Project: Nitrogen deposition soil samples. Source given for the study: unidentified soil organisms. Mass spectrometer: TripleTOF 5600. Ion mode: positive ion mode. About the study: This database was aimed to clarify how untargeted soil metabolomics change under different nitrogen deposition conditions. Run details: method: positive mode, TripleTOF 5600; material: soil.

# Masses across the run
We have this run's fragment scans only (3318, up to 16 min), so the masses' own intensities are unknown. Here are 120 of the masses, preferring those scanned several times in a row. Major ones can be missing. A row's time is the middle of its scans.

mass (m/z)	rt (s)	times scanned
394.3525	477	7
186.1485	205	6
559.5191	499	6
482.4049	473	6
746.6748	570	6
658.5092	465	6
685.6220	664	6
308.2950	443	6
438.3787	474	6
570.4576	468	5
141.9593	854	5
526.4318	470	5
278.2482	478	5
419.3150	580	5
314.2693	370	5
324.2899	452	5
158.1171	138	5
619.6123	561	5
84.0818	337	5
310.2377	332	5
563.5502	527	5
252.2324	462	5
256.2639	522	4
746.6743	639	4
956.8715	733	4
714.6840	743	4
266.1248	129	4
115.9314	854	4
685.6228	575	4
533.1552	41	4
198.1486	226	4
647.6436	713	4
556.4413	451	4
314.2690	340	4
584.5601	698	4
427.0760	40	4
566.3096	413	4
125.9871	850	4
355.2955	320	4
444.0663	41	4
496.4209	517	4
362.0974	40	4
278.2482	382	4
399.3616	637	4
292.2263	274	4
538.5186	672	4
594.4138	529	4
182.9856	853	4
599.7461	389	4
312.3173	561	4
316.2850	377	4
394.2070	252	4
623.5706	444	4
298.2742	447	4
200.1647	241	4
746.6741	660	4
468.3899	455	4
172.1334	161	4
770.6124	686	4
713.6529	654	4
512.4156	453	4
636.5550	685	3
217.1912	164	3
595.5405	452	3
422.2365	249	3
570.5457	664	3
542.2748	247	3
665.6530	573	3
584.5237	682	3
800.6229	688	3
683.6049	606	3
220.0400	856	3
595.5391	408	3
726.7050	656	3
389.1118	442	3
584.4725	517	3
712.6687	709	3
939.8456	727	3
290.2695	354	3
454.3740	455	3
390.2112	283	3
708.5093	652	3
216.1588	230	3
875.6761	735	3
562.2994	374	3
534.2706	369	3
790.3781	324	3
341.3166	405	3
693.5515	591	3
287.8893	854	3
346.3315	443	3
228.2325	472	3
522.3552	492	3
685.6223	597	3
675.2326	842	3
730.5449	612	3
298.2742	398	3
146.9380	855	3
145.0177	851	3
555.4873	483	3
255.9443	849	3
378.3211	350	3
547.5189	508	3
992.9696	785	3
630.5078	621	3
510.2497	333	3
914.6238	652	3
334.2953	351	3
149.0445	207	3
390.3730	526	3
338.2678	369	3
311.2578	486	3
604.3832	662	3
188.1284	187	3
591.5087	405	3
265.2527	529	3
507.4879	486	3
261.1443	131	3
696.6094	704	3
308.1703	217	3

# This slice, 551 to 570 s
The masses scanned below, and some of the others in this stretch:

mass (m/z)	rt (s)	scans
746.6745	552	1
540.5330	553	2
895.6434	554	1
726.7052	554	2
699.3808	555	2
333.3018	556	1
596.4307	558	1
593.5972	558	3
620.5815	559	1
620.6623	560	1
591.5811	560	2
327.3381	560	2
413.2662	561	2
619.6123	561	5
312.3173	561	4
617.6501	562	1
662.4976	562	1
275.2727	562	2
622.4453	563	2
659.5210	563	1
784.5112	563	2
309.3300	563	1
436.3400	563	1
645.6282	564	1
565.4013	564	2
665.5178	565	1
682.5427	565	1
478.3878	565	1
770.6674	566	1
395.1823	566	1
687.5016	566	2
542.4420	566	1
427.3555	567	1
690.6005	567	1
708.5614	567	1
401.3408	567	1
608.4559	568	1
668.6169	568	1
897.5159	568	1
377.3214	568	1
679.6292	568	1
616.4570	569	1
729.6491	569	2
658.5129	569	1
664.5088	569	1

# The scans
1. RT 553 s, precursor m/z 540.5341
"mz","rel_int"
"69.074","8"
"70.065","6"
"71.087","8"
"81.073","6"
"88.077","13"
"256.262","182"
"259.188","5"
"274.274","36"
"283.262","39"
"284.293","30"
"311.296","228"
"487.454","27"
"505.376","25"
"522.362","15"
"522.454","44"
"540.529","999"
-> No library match. Ranked ion formulas (unconfirmed): C34H70NO3+, score 0.76. The first would be C34H69NO3 as [M+H]+. Assuming C34H70NO3+: assigned product ions: 311.296 C20H39O2+, 284.293 C18H38NO+, 283.262 C18H35O2+, 274.274 C16H36NO2+, 256.262 C16H34NO+, 88.077 C4H10NO+.

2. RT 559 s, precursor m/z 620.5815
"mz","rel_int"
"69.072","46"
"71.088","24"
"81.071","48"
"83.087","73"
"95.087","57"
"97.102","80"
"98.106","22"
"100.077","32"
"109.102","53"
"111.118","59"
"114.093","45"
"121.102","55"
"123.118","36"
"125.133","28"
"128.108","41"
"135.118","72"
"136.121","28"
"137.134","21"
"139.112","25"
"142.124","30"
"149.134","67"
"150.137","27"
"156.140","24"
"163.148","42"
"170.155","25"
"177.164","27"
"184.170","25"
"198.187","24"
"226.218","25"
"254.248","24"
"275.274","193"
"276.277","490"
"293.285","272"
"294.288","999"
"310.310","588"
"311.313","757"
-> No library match. No confident formula. Small ions: 149.134 C11H17+, 135.118 C10H15+, 121.102 C9H13+, 111.118 C8H15+, 109.102 C8H13+, 97.102 C7H13+, 95.087 C7H11+, 83.087 C6H11+.

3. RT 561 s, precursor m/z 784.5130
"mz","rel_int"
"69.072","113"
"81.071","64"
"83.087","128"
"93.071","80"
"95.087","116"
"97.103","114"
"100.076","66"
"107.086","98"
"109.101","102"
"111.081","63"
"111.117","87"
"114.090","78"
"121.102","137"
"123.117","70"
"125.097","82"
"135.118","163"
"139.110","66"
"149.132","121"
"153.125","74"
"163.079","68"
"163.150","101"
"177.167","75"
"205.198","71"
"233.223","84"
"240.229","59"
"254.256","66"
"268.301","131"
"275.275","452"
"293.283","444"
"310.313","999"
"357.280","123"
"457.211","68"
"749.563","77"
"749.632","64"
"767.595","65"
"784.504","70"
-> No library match. No confident formula. Small ions: 135.118 C10H15+, 125.097 C8H13O+, 123.117 C9H15+, 121.102 C9H13+, 111.117 C8H15+, 107.086 C8H11+, 97.103 C7H13+, 95.087 C7H11+, 93.071 C7H9+, 83.087 C6H11+, 81.071 C6H9+.

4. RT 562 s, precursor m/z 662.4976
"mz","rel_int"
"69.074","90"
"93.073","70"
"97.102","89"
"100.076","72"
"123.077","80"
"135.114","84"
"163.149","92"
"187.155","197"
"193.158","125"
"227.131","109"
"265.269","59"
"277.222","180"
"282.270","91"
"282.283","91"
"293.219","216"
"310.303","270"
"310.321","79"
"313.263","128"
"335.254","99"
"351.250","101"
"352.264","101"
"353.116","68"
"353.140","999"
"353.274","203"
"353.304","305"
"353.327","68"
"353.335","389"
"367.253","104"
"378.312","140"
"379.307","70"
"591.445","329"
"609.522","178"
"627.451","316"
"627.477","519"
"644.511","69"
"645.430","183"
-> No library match. No confident formula. Small ions: 163.149 C12H19+, 97.102 C7H13+.

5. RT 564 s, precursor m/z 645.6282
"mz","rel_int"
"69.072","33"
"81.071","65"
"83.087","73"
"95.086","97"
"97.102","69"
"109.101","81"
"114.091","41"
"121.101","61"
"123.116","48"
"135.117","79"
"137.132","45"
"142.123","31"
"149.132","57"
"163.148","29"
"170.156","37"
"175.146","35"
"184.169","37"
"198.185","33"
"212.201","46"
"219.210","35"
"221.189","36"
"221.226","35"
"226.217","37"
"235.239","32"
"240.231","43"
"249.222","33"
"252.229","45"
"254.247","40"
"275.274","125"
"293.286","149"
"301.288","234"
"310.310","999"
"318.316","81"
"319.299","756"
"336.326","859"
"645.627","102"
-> Tentatively N-[6-[[(Z)-octadec-9-enoyl]amino]hexyl]octadec-9-enamide, CCCCCCCCC=CCCCCCCCC(=O)NCCCCCCNC(=O)CCCCCCCC=CCCCCCCCC or a related isomer (C42H80N2O2, [M+H]+). A better scan would help confirm this.
Peaks: m/z 645.627 C42H81N2O2+ precursor; m/z 336.326 C22H42NO+; m/z 319.299 C22H39O+; m/z 318.316 C22H40N+; m/z 310.310 C20H40NO+; m/z 293.286 C20H37O+; m/z 275.274 C20H35+; m/z 240.231 C15H30NO+; m/z 212.201 C13H26NO+; m/z 149.132 C11H17+; m/z 137.132 C10H17+; m/z 135.117 C10H15+; m/z 123.116 C9H15+; m/z 121.101 C9H13+; m/z 114.091 C6H12NO+; m/z 109.101 C8H13+; m/z 97.102 C7H13+; m/z 95.086 C7H11+; m/z 83.087 C6H11+; m/z 81.071 C6H9+

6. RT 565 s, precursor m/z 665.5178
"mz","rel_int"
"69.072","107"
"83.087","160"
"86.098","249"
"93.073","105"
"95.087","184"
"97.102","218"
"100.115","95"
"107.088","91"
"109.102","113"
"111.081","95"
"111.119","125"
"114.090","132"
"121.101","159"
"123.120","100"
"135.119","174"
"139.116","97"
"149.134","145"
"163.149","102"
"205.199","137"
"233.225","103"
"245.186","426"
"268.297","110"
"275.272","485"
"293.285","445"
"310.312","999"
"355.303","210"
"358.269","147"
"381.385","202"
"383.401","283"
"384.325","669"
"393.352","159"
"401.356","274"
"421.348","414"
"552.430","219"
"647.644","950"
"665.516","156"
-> Tentative composition C37H69N4O6+. A better scan would help confirm this.
Peaks: m/z 665.516 C37H69N4O6+ precursor; m/z 552.430 C32H58NO6+ loss of C5H11N3; m/z 401.356 C26H45N2O+; m/z 393.352 C24H45N2O2+; m/z 383.401 C24H51N2O+; m/z 381.385 C24H49N2O+; m/z 358.269 C18H36N3O4+; m/z 355.303 C25H39O+; m/z 310.312 C20H40NO+; m/z 293.285 C20H37O+; m/z 245.186 C12H25N2O3+; m/z 163.149 C12H19+; m/z 149.134 C11H17+; m/z 121.101 C9H13+; m/z 111.119 C8H15+; m/z 111.081 C7H11O+; m/z 109.102 C8H13+; m/z 97.102 C7H13+; m/z 95.087 C7H11+; m/z 86.098 C5H12N+

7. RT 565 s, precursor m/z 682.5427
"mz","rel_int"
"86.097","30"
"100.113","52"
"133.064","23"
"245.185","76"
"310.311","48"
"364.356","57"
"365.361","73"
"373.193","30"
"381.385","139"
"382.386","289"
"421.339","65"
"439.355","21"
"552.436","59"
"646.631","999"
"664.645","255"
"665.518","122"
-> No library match. No confident formula. Mass differences fit NH3 to 665.518. Small ions: 100.113 C6H14N+.

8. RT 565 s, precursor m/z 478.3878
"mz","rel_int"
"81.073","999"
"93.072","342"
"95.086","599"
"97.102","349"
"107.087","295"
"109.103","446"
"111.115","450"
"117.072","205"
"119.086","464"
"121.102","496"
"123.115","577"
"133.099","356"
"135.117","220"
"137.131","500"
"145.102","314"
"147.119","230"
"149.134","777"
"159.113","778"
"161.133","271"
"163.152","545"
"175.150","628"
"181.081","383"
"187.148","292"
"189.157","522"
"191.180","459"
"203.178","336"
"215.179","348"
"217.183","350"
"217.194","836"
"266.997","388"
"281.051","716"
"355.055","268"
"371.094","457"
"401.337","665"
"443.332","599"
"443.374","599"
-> Tentative composition C29H52NO4+. A better scan would help confirm this.

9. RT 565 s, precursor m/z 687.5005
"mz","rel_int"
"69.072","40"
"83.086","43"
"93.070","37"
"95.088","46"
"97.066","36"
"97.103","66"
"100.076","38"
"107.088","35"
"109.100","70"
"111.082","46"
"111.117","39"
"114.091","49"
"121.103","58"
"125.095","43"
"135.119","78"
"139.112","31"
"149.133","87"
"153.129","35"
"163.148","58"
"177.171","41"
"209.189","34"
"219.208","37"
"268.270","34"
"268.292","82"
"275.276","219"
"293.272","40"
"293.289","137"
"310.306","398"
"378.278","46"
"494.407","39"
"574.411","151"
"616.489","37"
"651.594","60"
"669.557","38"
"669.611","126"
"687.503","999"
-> Tentative composition C37H68N4NaO6+. This ion alone may not settle the call.

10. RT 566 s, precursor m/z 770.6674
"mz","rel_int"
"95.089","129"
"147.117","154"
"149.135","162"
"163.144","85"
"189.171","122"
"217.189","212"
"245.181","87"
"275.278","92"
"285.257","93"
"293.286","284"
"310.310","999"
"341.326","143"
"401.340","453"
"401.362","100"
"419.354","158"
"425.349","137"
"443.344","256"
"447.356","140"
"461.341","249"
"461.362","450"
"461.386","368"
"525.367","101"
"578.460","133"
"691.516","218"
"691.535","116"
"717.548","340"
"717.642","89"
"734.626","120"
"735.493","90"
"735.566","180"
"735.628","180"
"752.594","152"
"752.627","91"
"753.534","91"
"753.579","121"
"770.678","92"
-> Tentative composition C49H88NO5+.
Peaks: m/z 735.628 C49H83O4+ loss of H2O + NH3; m/z 717.642 C46H85O5+ loss of C3H3N; m/z 461.362 C29H49O4+; m/z 419.354 C27H47O3+; m/z 401.362 C24H49O4+; m/z 401.340 C27H45O2+; m/z 310.310 C20H40NO+; m/z 293.286 C20H37O+; m/z 285.257 C21H33+; m/z 147.117 C11H15+

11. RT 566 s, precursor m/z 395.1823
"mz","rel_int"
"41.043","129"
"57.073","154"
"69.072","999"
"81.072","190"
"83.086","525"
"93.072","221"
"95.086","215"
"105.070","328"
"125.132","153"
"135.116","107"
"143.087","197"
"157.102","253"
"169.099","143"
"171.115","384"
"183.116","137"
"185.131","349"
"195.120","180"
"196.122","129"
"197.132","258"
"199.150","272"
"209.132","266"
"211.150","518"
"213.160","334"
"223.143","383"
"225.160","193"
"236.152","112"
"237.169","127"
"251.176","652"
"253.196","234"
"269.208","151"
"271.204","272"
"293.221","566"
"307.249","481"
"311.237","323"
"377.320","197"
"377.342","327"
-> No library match. No confident formula. Small ions: 157.102 C12H13+, 125.132 C9H17+, 95.086 C7H11+, 83.086 C6H11+.

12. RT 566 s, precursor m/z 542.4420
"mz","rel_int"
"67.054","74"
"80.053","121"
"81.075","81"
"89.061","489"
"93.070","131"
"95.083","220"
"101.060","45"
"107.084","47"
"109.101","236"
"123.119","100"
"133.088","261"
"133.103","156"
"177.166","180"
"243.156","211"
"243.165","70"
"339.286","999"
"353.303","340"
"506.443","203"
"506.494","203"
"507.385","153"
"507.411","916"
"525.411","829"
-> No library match. No confident formula. Small ions: 89.061 C4H9O2+, 67.054 C5H7+.

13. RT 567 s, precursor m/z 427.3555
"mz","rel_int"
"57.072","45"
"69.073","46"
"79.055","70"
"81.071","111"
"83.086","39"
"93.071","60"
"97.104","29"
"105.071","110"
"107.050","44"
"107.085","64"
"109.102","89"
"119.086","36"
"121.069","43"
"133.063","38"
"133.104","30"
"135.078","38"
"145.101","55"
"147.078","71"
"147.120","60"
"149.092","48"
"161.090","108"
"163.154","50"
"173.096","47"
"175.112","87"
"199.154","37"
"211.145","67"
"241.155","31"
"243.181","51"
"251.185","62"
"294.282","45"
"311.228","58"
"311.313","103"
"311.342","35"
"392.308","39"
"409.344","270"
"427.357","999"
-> Tentative composition C29H47O2+.

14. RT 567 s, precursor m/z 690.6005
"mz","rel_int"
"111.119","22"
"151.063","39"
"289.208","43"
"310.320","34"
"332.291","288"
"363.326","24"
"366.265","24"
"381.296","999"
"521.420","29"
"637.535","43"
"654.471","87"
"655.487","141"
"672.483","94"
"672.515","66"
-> Tentative composition C41H81NNaO5+. This ion alone may not settle the call.
Peaks: m/z 381.296 C21H42NaO4+; m/z 332.291 C20H39NNaO+

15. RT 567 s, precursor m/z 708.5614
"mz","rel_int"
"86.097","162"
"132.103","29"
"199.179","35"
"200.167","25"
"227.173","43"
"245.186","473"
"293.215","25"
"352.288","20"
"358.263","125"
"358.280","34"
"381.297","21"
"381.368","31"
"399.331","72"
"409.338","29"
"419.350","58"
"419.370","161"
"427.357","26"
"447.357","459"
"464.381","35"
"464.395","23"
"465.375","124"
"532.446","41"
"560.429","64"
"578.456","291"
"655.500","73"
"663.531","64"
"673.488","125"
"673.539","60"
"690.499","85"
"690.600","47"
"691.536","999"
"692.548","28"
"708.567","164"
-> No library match. No confident formula. Mass differences fit NH3 to 691.536. Small ions: 86.097 C5H12N+.

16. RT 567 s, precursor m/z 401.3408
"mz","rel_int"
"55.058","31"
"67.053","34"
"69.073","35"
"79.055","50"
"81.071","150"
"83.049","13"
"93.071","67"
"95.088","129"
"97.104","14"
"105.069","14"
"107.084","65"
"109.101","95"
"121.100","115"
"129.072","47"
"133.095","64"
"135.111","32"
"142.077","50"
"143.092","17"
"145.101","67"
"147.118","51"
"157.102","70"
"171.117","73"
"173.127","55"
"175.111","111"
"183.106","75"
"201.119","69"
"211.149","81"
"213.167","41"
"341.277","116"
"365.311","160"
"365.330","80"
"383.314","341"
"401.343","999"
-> The ion is C27H45O2+.

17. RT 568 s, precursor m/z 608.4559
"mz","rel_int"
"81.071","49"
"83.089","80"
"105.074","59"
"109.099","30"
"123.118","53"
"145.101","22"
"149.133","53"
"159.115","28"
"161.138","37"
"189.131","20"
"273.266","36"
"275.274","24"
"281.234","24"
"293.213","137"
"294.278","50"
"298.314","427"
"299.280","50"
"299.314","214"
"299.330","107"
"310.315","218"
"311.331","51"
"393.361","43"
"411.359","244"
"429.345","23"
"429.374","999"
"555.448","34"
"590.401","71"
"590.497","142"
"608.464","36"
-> Tentative composition C35H62NO7+. A better scan would help confirm this.

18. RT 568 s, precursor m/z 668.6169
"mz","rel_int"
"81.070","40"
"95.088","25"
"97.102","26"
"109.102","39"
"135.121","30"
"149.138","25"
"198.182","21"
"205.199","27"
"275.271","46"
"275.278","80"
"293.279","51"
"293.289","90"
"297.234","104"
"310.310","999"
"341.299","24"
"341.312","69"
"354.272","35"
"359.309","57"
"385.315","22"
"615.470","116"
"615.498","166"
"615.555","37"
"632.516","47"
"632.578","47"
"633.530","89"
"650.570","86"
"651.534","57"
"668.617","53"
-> Tentative composition C41H82NO5+.
Peaks: m/z 668.617 C41H82NO5+ precursor; m/z 310.310 C20H40NO+; m/z 275.271 C20H35+; m/z 81.070 C6H9+

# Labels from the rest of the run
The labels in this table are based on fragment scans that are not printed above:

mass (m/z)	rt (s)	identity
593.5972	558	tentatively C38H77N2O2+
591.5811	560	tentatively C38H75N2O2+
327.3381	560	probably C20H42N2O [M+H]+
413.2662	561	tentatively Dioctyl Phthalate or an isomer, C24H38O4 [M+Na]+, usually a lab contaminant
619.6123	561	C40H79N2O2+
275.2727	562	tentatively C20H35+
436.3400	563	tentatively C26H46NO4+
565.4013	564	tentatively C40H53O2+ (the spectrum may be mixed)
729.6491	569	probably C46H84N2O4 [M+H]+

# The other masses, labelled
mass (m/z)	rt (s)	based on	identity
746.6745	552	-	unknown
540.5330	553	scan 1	unknown
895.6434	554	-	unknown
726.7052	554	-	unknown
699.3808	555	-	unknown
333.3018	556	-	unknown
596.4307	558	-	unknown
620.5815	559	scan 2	unknown
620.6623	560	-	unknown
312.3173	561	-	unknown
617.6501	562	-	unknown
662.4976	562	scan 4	unknown
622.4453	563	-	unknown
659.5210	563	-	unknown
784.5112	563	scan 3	unknown
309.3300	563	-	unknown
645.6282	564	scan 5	tentatively N-[6-[[(Z)-octadec-9-enoyl]amino]hexyl]octadec-9-enamide or an isomer, C42H80N2O2 [M+H]+, usually a lab contaminant
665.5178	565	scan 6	tentatively C37H69N4O6+
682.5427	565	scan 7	unknown
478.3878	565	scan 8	tentatively C29H52NO4+
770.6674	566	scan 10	tentatively C49H88NO5+
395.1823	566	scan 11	unknown
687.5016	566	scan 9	tentatively C37H68N4NaO6+
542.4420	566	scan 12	unknown
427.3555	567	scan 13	tentatively C29H47O2+
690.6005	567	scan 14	tentatively C41H81NNaO5+
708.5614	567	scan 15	unknown
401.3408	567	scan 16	probably C27H45O2+
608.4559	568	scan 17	tentatively C35H62NO7+
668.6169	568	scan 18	tentatively C41H82NO5+
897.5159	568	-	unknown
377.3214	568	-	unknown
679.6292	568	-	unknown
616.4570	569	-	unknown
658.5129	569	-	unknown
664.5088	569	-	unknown